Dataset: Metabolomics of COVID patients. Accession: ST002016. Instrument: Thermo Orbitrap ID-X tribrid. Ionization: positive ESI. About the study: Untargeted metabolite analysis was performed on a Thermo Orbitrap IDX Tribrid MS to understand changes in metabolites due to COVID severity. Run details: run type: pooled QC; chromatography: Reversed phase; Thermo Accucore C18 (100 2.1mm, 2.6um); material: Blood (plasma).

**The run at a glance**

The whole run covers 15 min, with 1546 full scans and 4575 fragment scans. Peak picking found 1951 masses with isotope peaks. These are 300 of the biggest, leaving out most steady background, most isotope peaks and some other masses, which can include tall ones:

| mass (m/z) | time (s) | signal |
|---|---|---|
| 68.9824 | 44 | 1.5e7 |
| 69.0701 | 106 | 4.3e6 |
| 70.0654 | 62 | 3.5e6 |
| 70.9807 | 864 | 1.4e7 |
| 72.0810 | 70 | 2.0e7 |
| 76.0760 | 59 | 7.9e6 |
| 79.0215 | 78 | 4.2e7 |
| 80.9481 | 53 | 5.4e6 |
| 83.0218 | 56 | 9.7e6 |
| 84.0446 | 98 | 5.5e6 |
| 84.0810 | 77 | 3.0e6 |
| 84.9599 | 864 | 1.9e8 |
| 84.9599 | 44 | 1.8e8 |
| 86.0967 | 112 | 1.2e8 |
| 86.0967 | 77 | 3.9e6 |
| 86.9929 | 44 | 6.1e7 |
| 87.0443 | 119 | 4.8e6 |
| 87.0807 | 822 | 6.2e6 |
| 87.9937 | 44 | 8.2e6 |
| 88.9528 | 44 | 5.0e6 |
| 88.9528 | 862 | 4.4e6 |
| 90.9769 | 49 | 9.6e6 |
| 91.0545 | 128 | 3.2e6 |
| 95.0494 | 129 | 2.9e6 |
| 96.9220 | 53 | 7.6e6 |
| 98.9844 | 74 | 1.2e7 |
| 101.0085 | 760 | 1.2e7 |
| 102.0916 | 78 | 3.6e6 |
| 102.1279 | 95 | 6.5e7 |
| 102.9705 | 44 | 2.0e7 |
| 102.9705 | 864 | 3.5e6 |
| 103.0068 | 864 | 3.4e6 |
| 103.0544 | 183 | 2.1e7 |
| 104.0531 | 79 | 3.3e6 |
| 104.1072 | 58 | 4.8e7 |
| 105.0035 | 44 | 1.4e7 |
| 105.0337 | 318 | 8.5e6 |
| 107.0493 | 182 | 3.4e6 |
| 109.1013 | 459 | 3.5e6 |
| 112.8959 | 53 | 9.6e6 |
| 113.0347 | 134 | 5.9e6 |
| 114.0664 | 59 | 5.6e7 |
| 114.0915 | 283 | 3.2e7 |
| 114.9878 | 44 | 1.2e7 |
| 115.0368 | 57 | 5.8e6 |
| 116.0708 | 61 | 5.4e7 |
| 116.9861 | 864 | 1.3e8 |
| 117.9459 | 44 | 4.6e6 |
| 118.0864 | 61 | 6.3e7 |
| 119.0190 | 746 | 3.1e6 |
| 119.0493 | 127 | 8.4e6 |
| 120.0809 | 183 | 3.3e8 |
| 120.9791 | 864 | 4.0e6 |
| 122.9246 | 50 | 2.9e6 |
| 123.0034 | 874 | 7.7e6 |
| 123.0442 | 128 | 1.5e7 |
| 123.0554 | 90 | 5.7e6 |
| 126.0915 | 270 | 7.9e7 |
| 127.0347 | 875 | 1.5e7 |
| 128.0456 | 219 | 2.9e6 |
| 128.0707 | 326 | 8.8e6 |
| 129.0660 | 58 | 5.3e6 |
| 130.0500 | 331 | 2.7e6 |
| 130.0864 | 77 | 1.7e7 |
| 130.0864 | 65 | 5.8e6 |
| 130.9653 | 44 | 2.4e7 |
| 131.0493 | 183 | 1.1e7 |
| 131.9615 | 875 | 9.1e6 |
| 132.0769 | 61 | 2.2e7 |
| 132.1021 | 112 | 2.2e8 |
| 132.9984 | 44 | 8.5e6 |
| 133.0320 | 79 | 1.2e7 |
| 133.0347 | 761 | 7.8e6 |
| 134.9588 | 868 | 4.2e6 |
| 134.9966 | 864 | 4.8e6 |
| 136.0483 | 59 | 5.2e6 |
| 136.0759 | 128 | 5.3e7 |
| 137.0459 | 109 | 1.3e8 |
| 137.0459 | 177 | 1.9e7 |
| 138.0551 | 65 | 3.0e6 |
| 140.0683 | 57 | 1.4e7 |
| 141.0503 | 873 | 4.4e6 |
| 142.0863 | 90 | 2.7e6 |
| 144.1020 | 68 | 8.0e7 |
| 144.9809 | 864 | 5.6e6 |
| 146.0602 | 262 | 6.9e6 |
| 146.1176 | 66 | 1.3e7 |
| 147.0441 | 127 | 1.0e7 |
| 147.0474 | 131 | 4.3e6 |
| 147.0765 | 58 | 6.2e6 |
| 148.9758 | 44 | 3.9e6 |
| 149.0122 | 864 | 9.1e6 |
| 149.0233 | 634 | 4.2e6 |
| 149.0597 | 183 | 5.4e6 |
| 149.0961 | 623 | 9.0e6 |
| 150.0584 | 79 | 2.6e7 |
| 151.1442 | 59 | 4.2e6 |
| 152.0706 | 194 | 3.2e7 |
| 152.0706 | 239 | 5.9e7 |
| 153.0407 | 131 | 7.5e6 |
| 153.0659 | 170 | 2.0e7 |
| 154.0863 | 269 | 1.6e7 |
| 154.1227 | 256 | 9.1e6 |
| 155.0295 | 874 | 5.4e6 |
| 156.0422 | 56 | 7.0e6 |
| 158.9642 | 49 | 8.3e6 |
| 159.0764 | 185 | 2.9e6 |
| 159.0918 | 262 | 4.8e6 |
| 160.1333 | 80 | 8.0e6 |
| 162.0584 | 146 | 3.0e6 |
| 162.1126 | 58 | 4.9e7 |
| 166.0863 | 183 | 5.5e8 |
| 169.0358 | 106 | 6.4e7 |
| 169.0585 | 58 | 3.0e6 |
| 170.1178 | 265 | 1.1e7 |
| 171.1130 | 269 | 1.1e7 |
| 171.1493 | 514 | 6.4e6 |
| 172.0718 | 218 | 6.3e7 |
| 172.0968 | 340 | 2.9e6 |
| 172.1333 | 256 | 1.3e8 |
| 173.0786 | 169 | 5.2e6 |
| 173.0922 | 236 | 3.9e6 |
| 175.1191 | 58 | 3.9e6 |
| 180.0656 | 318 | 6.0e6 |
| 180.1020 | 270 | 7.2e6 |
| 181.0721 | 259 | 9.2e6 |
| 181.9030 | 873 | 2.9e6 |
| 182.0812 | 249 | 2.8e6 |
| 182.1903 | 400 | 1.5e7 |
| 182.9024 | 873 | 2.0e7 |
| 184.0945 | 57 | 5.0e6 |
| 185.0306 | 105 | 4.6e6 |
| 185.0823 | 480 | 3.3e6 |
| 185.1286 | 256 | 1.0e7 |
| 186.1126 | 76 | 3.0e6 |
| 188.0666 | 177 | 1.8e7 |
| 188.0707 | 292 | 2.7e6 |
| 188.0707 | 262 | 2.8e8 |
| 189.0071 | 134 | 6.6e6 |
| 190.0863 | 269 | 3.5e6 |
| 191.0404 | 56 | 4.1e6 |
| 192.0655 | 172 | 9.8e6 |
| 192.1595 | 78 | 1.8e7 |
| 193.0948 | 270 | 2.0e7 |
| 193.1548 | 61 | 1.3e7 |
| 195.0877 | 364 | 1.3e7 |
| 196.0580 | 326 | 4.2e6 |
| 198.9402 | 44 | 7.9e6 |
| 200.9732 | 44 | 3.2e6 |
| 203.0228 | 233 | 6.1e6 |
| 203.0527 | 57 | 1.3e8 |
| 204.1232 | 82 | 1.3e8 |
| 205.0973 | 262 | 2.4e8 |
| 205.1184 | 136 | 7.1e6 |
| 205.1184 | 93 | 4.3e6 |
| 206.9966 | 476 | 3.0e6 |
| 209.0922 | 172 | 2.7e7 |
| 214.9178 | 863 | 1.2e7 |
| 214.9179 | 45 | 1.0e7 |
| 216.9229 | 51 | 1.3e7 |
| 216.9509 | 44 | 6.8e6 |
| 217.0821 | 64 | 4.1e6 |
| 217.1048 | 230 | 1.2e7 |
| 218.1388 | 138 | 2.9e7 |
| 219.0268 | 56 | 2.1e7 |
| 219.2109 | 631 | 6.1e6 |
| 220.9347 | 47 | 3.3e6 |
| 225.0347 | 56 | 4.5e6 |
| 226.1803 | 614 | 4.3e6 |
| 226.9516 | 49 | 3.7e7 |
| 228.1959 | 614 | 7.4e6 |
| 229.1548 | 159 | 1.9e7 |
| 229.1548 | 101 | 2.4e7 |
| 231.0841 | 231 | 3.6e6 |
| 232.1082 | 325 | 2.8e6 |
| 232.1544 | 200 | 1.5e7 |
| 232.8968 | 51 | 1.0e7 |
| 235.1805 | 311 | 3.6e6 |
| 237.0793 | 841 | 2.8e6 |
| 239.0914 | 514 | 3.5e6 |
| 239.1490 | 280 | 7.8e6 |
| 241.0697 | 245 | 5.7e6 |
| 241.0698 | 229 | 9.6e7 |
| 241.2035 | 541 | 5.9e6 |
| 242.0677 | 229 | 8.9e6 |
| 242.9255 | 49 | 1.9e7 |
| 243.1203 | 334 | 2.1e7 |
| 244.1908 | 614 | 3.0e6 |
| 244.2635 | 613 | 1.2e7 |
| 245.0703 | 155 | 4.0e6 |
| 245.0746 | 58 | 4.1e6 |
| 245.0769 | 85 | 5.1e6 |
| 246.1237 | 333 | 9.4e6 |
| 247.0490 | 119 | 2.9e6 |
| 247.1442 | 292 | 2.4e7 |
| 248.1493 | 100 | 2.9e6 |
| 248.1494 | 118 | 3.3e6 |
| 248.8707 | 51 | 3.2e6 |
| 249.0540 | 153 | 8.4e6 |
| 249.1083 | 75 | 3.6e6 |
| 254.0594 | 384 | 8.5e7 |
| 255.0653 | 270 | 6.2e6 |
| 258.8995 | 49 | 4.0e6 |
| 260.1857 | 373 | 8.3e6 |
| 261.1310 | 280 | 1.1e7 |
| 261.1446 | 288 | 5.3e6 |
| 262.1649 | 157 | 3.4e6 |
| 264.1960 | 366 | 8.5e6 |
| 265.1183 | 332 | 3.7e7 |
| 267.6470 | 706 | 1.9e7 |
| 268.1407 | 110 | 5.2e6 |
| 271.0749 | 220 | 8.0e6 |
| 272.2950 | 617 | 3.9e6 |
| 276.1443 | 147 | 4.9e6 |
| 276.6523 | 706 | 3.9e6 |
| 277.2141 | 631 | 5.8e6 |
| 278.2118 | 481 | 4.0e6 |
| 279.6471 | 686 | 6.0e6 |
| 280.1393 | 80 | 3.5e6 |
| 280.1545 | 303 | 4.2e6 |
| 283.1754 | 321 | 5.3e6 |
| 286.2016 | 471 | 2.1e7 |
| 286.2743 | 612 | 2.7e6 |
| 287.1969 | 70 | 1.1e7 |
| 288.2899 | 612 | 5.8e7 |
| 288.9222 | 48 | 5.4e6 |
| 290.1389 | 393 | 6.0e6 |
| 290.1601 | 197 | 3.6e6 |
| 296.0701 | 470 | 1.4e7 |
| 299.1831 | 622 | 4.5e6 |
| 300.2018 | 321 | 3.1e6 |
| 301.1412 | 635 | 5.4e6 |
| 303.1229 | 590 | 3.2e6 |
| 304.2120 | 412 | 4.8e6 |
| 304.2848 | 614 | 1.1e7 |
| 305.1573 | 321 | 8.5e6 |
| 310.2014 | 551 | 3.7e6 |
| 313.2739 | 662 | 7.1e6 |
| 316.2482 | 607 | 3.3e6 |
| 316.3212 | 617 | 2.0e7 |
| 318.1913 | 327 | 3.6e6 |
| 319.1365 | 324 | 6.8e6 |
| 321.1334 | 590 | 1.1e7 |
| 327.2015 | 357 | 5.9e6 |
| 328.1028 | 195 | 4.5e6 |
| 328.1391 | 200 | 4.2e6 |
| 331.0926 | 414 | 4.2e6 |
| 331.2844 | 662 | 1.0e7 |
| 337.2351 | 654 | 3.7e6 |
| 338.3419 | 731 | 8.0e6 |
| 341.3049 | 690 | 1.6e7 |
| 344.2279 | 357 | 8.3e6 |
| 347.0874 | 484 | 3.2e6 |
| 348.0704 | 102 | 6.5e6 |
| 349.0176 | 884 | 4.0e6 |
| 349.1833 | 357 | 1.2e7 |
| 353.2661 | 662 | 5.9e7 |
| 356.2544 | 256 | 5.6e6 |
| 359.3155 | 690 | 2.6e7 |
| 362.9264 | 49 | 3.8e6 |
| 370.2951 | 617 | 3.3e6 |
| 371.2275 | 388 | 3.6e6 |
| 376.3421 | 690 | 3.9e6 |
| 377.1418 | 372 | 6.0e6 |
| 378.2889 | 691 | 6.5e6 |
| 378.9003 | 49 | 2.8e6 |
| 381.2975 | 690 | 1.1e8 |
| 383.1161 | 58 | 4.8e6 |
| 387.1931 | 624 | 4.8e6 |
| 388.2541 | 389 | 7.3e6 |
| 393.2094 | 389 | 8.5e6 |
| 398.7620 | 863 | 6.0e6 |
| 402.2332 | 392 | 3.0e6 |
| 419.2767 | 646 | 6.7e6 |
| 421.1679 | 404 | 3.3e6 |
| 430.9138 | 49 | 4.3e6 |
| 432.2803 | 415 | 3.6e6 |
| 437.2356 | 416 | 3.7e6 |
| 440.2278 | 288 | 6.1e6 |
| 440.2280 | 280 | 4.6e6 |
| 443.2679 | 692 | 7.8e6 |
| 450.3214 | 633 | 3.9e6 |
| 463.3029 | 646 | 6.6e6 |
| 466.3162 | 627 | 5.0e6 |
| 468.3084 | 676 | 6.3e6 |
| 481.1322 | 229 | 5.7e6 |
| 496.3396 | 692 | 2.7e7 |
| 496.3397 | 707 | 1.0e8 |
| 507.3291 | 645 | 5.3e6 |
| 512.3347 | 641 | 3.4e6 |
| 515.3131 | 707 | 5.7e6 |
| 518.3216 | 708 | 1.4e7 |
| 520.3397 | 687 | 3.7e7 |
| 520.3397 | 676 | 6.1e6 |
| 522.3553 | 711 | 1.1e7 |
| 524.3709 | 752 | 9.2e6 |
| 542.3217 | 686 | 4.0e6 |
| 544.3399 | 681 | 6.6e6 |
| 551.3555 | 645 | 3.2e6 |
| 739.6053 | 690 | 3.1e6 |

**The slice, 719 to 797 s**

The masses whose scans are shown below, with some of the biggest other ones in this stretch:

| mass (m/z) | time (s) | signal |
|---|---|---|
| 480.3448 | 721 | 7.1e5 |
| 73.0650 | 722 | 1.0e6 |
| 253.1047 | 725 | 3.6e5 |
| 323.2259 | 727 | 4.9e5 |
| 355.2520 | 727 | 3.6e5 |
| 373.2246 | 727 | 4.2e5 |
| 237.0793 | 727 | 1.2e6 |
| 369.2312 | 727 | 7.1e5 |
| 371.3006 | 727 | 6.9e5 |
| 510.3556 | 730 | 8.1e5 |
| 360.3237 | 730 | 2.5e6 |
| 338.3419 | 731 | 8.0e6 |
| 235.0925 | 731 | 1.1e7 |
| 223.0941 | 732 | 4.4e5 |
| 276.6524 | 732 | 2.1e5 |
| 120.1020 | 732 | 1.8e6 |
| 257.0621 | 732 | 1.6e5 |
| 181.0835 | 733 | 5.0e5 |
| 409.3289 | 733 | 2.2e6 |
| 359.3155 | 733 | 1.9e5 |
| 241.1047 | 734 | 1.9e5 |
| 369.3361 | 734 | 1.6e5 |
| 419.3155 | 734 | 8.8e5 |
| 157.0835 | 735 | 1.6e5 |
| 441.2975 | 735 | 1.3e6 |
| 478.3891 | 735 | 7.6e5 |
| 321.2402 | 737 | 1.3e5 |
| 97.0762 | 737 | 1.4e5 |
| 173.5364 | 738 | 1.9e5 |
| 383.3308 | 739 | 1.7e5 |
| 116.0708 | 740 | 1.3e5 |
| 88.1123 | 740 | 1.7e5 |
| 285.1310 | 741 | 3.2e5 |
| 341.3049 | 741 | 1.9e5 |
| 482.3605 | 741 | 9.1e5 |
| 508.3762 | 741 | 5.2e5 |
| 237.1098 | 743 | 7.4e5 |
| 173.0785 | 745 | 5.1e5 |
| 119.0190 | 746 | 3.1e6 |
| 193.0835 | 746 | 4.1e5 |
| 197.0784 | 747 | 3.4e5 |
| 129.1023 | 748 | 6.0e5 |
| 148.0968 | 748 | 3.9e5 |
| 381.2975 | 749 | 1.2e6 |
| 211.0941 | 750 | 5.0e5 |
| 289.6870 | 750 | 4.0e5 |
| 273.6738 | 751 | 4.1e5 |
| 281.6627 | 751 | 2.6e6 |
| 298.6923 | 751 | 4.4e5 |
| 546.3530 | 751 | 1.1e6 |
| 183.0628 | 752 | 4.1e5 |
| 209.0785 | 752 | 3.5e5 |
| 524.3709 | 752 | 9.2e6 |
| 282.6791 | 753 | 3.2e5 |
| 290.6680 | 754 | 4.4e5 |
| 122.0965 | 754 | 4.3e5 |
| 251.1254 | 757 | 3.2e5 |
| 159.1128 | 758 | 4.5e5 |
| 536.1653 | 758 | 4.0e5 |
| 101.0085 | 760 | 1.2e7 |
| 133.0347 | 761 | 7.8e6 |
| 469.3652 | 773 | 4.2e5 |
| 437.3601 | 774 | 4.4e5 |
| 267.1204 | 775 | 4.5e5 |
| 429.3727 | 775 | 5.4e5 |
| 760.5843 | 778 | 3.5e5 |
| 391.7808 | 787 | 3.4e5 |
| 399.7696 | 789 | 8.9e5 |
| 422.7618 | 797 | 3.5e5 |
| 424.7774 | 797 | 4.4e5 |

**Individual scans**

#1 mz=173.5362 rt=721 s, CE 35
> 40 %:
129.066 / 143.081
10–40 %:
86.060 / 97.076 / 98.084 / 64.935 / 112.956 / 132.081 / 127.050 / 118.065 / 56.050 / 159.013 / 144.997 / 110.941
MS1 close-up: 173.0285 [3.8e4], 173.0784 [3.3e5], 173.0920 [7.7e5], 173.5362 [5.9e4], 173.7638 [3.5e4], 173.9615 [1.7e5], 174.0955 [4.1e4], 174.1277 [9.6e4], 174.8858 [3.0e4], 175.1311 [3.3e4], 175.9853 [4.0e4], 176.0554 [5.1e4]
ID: Unassigned. The spectrum may be mixed.

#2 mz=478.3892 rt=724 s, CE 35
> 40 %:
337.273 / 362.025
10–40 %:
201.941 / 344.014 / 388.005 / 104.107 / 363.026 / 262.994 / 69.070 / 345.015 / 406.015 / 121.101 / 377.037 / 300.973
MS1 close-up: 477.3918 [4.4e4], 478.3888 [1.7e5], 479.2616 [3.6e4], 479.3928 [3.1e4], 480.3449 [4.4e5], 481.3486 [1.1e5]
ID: Tentative composition C29H52NO4+.

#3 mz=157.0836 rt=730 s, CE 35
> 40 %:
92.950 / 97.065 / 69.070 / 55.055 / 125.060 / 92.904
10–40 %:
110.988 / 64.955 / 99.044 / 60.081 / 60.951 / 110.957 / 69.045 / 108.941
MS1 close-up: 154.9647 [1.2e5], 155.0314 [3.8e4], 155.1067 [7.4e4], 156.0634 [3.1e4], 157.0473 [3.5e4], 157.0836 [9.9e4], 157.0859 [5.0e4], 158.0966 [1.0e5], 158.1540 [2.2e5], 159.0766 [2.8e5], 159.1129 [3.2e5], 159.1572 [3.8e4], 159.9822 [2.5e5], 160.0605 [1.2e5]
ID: Small ions: 99.044 C5H7O2+.

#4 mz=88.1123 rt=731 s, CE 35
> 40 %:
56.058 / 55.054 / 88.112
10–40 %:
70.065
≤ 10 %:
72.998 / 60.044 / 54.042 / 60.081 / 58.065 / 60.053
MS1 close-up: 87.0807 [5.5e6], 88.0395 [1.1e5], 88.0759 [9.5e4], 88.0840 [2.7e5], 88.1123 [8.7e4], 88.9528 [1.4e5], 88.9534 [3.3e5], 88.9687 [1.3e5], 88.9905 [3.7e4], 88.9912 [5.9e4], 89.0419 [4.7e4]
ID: Tentative composition C5H14N+. The spectrum may be mixed.

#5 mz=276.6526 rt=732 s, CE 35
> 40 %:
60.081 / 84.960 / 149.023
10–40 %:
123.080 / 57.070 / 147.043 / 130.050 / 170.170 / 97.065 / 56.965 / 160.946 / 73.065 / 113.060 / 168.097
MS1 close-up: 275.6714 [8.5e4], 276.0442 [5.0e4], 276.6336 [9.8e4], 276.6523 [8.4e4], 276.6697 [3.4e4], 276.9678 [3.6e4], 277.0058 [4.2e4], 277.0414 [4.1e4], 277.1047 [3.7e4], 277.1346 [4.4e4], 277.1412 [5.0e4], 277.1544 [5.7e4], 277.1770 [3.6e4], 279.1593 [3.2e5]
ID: Small ions: 73.065 C4H9O+, 60.081 C3H10N+, 57.070 C4H9+. The spectrum may be mixed.

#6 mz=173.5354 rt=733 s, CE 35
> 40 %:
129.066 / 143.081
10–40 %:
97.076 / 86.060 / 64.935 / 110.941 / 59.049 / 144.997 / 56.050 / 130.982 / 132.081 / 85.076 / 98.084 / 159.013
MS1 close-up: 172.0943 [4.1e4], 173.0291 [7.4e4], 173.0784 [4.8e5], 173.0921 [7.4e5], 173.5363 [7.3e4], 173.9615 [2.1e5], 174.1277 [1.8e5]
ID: Unassigned. The spectrum may be mixed.

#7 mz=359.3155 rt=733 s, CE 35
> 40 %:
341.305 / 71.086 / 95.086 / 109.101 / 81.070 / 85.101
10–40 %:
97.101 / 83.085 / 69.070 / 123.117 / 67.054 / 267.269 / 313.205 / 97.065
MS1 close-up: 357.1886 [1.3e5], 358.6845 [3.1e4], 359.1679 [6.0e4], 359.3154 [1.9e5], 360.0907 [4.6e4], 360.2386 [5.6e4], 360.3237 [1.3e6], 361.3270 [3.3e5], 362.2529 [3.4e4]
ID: Tentative: MG 18:0 (C21H42O4, [M+H]+). The spectrum gives chain length, not branching or attachment site.
Peak assignments:
m/z 341.305 C21H41O3+ (loss of H2O)
m/z 267.269 C18H35O+ (loss of C3H8O3)
m/z 123.117 C9H15+
m/z 109.101 C8H13+
m/z 97.101 C7H13+
m/z 95.086 C7H11+
m/z 85.101 C6H13+
m/z 83.085 C6H11+
m/z 81.070 C6H9+
m/z 71.086 C5H11+
m/z 69.070 C5H9+
m/z 67.054 C5H7+

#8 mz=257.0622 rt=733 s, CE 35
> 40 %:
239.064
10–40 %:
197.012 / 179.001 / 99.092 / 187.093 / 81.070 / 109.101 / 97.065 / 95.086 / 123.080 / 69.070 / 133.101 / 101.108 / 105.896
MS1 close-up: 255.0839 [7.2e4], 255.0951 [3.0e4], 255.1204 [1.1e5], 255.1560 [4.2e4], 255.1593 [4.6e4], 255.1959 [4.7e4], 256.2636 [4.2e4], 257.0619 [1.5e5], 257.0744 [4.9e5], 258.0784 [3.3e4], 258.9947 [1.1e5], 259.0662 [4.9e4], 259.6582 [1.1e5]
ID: Small ions: 97.065 C6H9O+, 69.070 C5H9+. The spectrum may be mixed.

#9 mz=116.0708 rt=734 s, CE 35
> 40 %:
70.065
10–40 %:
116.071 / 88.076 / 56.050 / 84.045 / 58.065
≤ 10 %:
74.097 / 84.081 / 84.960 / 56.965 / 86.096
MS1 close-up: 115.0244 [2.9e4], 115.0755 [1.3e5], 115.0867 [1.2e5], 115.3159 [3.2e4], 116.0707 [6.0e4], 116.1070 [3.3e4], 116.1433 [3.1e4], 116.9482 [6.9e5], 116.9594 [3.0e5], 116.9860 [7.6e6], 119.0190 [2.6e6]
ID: Likely formula C5H9NO2 ([M+H]+, ion C5H10NO2+). The spectrum may be mixed.
Chance of each structure for C5H9NO2 [M+H]+:
Proline, O=C(O)C1CCCN1 (35%)
other (65%)
Peak assignments:
m/z 116.071 C5H10NO2+ (precursor)
m/z 88.076 C4H10NO+ (loss of CO)
m/z 84.045 C4H6NO+ (loss of CH4O)
m/z 70.065 C4H8N+ (loss of CH2O2)
m/z 58.065 C3H8N+ (loss of C2H2O2)
m/z 56.050 C3H6N+ (loss of C2H4O2)

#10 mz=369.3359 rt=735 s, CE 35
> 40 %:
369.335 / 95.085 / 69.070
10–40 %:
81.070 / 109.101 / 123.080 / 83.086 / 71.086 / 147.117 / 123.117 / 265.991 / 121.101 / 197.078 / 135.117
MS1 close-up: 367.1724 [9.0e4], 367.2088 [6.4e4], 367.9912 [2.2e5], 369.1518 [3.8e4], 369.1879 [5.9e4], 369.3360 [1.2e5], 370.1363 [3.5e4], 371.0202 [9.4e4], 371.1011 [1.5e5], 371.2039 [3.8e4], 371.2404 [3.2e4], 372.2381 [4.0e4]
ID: Tentative composition C23H45O3+.
Peak assignments:
m/z 369.335 C23H45O3+ (precursor)
m/z 147.117 C11H15+
m/z 135.117 C10H15+
m/z 123.117 C9H15+
m/z 123.080 C8H11O+
m/z 121.101 C9H13+
m/z 109.101 C8H13+
m/z 95.085 C7H11+
m/z 83.086 C6H11+
m/z 81.070 C6H9+
m/z 71.086 C5H11+
m/z 69.070 C5H9+

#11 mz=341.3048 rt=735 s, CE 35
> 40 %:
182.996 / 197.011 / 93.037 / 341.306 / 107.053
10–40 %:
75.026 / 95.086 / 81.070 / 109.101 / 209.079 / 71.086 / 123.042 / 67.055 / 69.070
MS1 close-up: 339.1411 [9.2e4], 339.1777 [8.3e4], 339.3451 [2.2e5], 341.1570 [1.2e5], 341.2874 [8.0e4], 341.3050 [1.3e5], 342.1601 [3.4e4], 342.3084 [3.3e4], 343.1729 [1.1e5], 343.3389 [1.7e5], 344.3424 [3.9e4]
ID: Composition C21H41O3+; not identified further. Another ion of the same compound would help confirm this. Much of the strong signal is not assigned to this ion. The spectrum may be mixed.

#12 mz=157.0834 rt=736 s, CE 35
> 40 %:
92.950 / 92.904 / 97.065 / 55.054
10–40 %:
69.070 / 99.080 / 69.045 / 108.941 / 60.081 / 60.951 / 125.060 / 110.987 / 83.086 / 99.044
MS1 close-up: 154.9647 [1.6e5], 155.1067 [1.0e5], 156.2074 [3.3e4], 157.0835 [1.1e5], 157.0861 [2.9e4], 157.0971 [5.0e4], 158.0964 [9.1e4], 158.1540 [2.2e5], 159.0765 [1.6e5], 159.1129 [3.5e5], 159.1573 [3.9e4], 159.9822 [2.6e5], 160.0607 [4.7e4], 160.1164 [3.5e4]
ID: Small ions: 99.044 C5H7O2+.

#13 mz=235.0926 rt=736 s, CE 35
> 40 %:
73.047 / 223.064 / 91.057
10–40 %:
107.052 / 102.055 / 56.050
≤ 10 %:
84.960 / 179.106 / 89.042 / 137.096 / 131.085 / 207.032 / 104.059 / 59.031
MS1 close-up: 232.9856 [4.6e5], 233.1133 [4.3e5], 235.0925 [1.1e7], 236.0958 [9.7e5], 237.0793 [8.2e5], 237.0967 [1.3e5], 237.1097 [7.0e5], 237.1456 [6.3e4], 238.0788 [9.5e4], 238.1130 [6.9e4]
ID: Reads as metal adduct ion.

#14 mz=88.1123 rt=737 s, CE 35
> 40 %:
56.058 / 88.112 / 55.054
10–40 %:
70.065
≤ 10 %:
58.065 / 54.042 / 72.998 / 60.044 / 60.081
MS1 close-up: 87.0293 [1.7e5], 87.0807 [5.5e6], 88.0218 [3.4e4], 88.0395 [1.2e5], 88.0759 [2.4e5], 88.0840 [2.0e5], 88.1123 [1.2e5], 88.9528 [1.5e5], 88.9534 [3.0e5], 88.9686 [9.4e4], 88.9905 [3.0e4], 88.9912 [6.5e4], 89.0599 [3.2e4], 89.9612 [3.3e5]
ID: Tentative composition C5H14N+. The spectrum may be mixed.

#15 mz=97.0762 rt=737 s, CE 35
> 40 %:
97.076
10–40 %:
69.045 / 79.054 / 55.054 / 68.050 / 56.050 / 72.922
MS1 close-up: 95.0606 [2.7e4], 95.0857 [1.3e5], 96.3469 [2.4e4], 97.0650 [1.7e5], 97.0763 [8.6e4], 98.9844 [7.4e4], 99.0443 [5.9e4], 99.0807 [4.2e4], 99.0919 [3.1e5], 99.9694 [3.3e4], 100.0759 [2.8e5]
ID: Composition C5H9N2+; not identified further.
Peak assignments:
m/z 97.076 C5H9N2+ (precursor)
m/z 69.045 C3H5N2+ (loss of C2H4)
m/z 68.050 C4H6N+ (loss of CH3N)
m/z 56.050 C3H6N+ (loss of C2H3N)
m/z 55.054 C4H7+ (loss of CH2N2)

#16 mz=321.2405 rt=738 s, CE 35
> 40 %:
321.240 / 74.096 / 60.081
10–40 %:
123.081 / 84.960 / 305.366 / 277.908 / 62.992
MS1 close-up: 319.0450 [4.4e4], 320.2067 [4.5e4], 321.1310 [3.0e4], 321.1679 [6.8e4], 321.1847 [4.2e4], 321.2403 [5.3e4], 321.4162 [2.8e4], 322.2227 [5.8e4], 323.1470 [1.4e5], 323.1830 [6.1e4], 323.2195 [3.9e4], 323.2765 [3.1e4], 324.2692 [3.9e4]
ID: Small ions: 74.096 C4H12N+, 60.081 C3H10N+. The spectrum may be mixed.

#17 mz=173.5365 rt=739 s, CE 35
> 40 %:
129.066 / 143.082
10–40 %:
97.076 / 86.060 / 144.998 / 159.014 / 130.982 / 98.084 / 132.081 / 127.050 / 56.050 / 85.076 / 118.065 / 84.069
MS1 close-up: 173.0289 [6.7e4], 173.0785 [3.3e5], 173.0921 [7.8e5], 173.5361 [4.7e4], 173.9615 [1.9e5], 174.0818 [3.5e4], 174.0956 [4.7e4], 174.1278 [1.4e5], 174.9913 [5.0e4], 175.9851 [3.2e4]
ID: Unassigned. The spectrum may be mixed.

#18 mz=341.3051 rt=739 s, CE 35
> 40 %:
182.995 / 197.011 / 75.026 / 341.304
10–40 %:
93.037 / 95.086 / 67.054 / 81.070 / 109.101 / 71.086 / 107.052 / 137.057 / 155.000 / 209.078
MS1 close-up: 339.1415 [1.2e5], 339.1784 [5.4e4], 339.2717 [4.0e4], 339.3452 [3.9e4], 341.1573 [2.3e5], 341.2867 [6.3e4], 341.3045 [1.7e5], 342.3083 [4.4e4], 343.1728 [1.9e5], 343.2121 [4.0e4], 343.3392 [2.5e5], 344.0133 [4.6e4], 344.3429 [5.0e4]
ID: Small ions: 109.101 C8H13+, 95.086 C7H11+, 81.070 C6H9+, 71.086 C5H11+, 67.054 C5H7+. The spectrum may be mixed.

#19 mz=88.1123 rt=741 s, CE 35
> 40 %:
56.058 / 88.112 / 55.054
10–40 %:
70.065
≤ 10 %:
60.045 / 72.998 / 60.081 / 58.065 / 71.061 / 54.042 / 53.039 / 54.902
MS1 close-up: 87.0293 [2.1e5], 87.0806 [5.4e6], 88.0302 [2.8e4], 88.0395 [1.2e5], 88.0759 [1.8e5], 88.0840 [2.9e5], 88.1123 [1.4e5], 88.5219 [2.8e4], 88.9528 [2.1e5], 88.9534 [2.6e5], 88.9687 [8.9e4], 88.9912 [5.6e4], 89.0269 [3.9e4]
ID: Tentative composition C5H14N+. The spectrum may be mixed.

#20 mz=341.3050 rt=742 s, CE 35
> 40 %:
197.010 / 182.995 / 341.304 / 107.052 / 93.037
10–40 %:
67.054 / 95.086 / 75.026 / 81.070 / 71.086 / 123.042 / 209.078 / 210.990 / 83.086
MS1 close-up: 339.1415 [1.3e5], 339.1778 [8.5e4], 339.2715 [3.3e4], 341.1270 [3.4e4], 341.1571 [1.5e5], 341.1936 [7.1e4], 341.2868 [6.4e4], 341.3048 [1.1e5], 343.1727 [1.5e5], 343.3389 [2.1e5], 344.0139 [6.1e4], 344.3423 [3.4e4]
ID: Small ions: 95.086 C7H11+, 83.086 C6H11+, 81.070 C6H9+, 71.086 C5H11+, 67.054 C5H7+. The spectrum may be mixed.

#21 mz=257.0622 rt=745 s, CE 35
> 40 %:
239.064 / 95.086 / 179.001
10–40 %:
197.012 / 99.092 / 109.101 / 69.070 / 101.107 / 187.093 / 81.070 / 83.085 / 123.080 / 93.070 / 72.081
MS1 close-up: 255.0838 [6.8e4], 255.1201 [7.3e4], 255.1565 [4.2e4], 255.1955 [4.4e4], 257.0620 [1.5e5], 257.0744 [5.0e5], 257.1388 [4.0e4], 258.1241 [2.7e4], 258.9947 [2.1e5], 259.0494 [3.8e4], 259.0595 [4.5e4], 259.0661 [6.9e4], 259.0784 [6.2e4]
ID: Small ions: 93.070 C7H9+, 69.070 C5H9+. The spectrum may be mixed.

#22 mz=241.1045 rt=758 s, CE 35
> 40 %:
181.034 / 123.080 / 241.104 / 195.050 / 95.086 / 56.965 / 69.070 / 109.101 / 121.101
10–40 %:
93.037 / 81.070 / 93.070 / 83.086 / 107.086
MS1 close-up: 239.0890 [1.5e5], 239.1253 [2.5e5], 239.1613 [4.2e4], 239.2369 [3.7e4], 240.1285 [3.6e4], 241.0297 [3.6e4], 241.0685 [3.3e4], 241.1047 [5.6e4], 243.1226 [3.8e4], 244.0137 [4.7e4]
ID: Small ions: 109.101 C8H13+, 95.086 C7H11+, 83.086 C6H11+, 81.070 C6H9+, 69.070 C5H9+. The spectrum may be mixed.

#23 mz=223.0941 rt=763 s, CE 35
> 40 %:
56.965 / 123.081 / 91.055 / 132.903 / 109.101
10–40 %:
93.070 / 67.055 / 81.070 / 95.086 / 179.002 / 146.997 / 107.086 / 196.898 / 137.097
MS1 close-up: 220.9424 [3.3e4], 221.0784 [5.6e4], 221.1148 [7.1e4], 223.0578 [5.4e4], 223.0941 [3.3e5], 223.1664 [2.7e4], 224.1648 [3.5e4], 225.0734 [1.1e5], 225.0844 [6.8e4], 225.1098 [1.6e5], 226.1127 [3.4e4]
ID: Small ions: 137.097 C9H13O+, 123.081 C8H11O+, 109.101 C8H13+, 107.086 C8H11+, 95.086 C7H11+, 93.070 C7H9+, 81.070 C6H9+, 67.055 C5H7+.

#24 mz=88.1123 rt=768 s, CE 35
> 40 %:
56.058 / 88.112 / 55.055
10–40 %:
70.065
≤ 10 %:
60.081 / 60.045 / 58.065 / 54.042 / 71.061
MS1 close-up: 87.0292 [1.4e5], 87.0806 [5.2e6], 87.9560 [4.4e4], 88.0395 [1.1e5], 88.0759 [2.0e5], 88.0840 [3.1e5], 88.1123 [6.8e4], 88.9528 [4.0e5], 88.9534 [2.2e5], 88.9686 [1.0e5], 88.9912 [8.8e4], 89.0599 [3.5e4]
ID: Tentative composition C5H14N+. The spectrum may be mixed.

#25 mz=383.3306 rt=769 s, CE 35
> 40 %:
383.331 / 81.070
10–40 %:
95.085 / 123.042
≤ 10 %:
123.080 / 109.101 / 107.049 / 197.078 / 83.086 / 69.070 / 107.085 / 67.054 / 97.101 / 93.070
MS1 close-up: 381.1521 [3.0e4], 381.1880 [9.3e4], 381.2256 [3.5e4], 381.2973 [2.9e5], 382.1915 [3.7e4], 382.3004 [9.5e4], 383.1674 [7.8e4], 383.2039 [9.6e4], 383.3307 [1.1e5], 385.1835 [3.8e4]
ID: Tentative composition C27H43O+. The spectrum may be mixed.
Chance of each structure:
3,5-cholestadien-7-one, CC(C)CCCC(C)C1CCC2C3C(=O)C=C4C=CCCC4(C)C3CCC12C as [M+H]+ (15%)
7alpha,25-dihydroxycholesterol, CC(CCCC(C)(C)O)C1CCC2C3C(O)C=C4CC(O)CCC4(C)C3CCC12C as [M+H-2H2O]+ (10%)
alfacalcidol, C=C1C(=CC=C2CCCC3(C)C2CCC3C(C)CCCC(C)C)CC(O)CC1O as [M+H-H2O]+ (9%)
CC(C)CCCC(C)C1CCC2C3C(C=O)=C4C=CCCC4(C)C3CCC12C as [M+H]+ (7%)
other (59%)
Peak assignments:
m/z 383.331 C27H43O+ (precursor)
m/z 123.080 C8H11O+
m/z 109.101 C8H13+
m/z 107.085 C8H11+
m/z 107.049 C7H7O+
m/z 97.101 C7H13+
m/z 95.085 C7H11+
m/z 93.070 C7H9+
m/z 83.086 C6H11+
m/z 81.070 C6H9+
m/z 69.070 C5H9+
m/z 67.054 C5H7+

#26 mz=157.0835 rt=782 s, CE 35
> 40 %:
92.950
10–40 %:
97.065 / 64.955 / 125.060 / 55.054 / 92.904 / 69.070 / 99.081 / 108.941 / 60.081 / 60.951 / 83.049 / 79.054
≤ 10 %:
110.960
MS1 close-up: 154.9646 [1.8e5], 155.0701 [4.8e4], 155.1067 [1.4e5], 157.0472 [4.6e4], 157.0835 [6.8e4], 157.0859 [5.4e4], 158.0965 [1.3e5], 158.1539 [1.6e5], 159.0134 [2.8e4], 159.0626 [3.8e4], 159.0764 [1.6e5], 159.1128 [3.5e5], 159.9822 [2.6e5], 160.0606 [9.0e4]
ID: Small ions: 83.049 C5H7O+. The spectrum may be mixed.

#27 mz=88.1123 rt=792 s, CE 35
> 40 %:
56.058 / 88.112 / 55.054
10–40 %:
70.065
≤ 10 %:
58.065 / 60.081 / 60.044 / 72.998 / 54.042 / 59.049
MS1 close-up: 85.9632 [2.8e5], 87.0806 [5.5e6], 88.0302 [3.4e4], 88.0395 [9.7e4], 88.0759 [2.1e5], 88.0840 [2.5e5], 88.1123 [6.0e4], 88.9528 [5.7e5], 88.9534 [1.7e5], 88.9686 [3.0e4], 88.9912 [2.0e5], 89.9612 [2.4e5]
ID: Tentative composition C5H14N+. The spectrum may be mixed.

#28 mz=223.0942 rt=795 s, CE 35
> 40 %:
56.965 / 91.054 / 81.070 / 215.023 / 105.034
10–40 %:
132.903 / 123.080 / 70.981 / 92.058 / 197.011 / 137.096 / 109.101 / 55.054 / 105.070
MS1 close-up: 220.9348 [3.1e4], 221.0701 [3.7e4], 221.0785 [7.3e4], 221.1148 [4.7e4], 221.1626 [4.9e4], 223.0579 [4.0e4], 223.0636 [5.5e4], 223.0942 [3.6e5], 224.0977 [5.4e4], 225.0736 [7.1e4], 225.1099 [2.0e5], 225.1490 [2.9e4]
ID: Tentative composition C10H16NaO4+. This spectrum alone may not be enough to confirm it.
Peak assignments:
m/z 137.096 C9H13O+ (loss of CH3NaO3)
m/z 123.080 C8H11O+
m/z 109.101 C8H13+
m/z 105.070 C8H9+
m/z 105.034 C7H5O+
m/z 91.054 C7H7+
m/z 81.070 C6H9+
m/z 55.054 C4H7+

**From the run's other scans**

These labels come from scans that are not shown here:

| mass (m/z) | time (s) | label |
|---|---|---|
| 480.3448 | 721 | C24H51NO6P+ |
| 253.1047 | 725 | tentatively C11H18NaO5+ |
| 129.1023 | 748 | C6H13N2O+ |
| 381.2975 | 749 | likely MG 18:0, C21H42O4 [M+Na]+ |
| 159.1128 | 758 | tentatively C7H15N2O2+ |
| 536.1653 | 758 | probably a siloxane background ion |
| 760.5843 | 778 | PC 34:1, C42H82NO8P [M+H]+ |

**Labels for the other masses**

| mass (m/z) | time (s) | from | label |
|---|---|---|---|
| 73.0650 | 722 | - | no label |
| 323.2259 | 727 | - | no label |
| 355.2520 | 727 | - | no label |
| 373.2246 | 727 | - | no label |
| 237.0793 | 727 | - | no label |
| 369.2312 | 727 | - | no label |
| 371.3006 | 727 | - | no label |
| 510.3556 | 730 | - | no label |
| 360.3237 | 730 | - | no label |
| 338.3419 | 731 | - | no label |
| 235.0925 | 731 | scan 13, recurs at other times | probably a metal adduct ion (perhaps background, or a peak's tail) |
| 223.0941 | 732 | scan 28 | tentatively C10H16NaO4+ |
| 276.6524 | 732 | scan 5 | no label |
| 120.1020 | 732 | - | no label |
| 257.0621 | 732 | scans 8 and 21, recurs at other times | no label (perhaps background, or a peak's tail) |
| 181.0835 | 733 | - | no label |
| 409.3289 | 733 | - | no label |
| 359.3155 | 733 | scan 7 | tentatively MG 18:0 or an isomer, C21H42O4 [M+H]+ |
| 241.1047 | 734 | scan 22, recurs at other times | no label (perhaps background, or a peak's tail) |
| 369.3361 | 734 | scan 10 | tentatively C23H45O3+ |
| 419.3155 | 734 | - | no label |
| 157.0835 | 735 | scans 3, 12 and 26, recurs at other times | no label (perhaps background, or a peak's tail) |
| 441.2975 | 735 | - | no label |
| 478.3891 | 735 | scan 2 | tentatively C29H52NO4+ |
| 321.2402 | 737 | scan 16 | no label |
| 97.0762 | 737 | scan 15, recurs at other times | C5H9N2+ (perhaps background, or a peak's tail) |
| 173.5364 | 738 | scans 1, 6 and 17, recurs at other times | no label (perhaps background, or a peak's tail) |
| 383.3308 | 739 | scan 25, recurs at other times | tentatively C27H43O+ (the spectrum may be mixed) (perhaps background, or a peak's tail) |
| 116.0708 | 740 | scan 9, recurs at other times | probably C5H9NO2 [M+H]+ (the spectrum may be mixed) (perhaps background, or a peak's tail) |
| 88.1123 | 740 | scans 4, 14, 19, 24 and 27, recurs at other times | tentatively C5H14N+ (the spectrum may be mixed) (perhaps background, or a peak's tail) |
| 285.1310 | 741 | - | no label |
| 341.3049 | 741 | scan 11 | probably C21H41O3+ (the spectrum may be mixed) |
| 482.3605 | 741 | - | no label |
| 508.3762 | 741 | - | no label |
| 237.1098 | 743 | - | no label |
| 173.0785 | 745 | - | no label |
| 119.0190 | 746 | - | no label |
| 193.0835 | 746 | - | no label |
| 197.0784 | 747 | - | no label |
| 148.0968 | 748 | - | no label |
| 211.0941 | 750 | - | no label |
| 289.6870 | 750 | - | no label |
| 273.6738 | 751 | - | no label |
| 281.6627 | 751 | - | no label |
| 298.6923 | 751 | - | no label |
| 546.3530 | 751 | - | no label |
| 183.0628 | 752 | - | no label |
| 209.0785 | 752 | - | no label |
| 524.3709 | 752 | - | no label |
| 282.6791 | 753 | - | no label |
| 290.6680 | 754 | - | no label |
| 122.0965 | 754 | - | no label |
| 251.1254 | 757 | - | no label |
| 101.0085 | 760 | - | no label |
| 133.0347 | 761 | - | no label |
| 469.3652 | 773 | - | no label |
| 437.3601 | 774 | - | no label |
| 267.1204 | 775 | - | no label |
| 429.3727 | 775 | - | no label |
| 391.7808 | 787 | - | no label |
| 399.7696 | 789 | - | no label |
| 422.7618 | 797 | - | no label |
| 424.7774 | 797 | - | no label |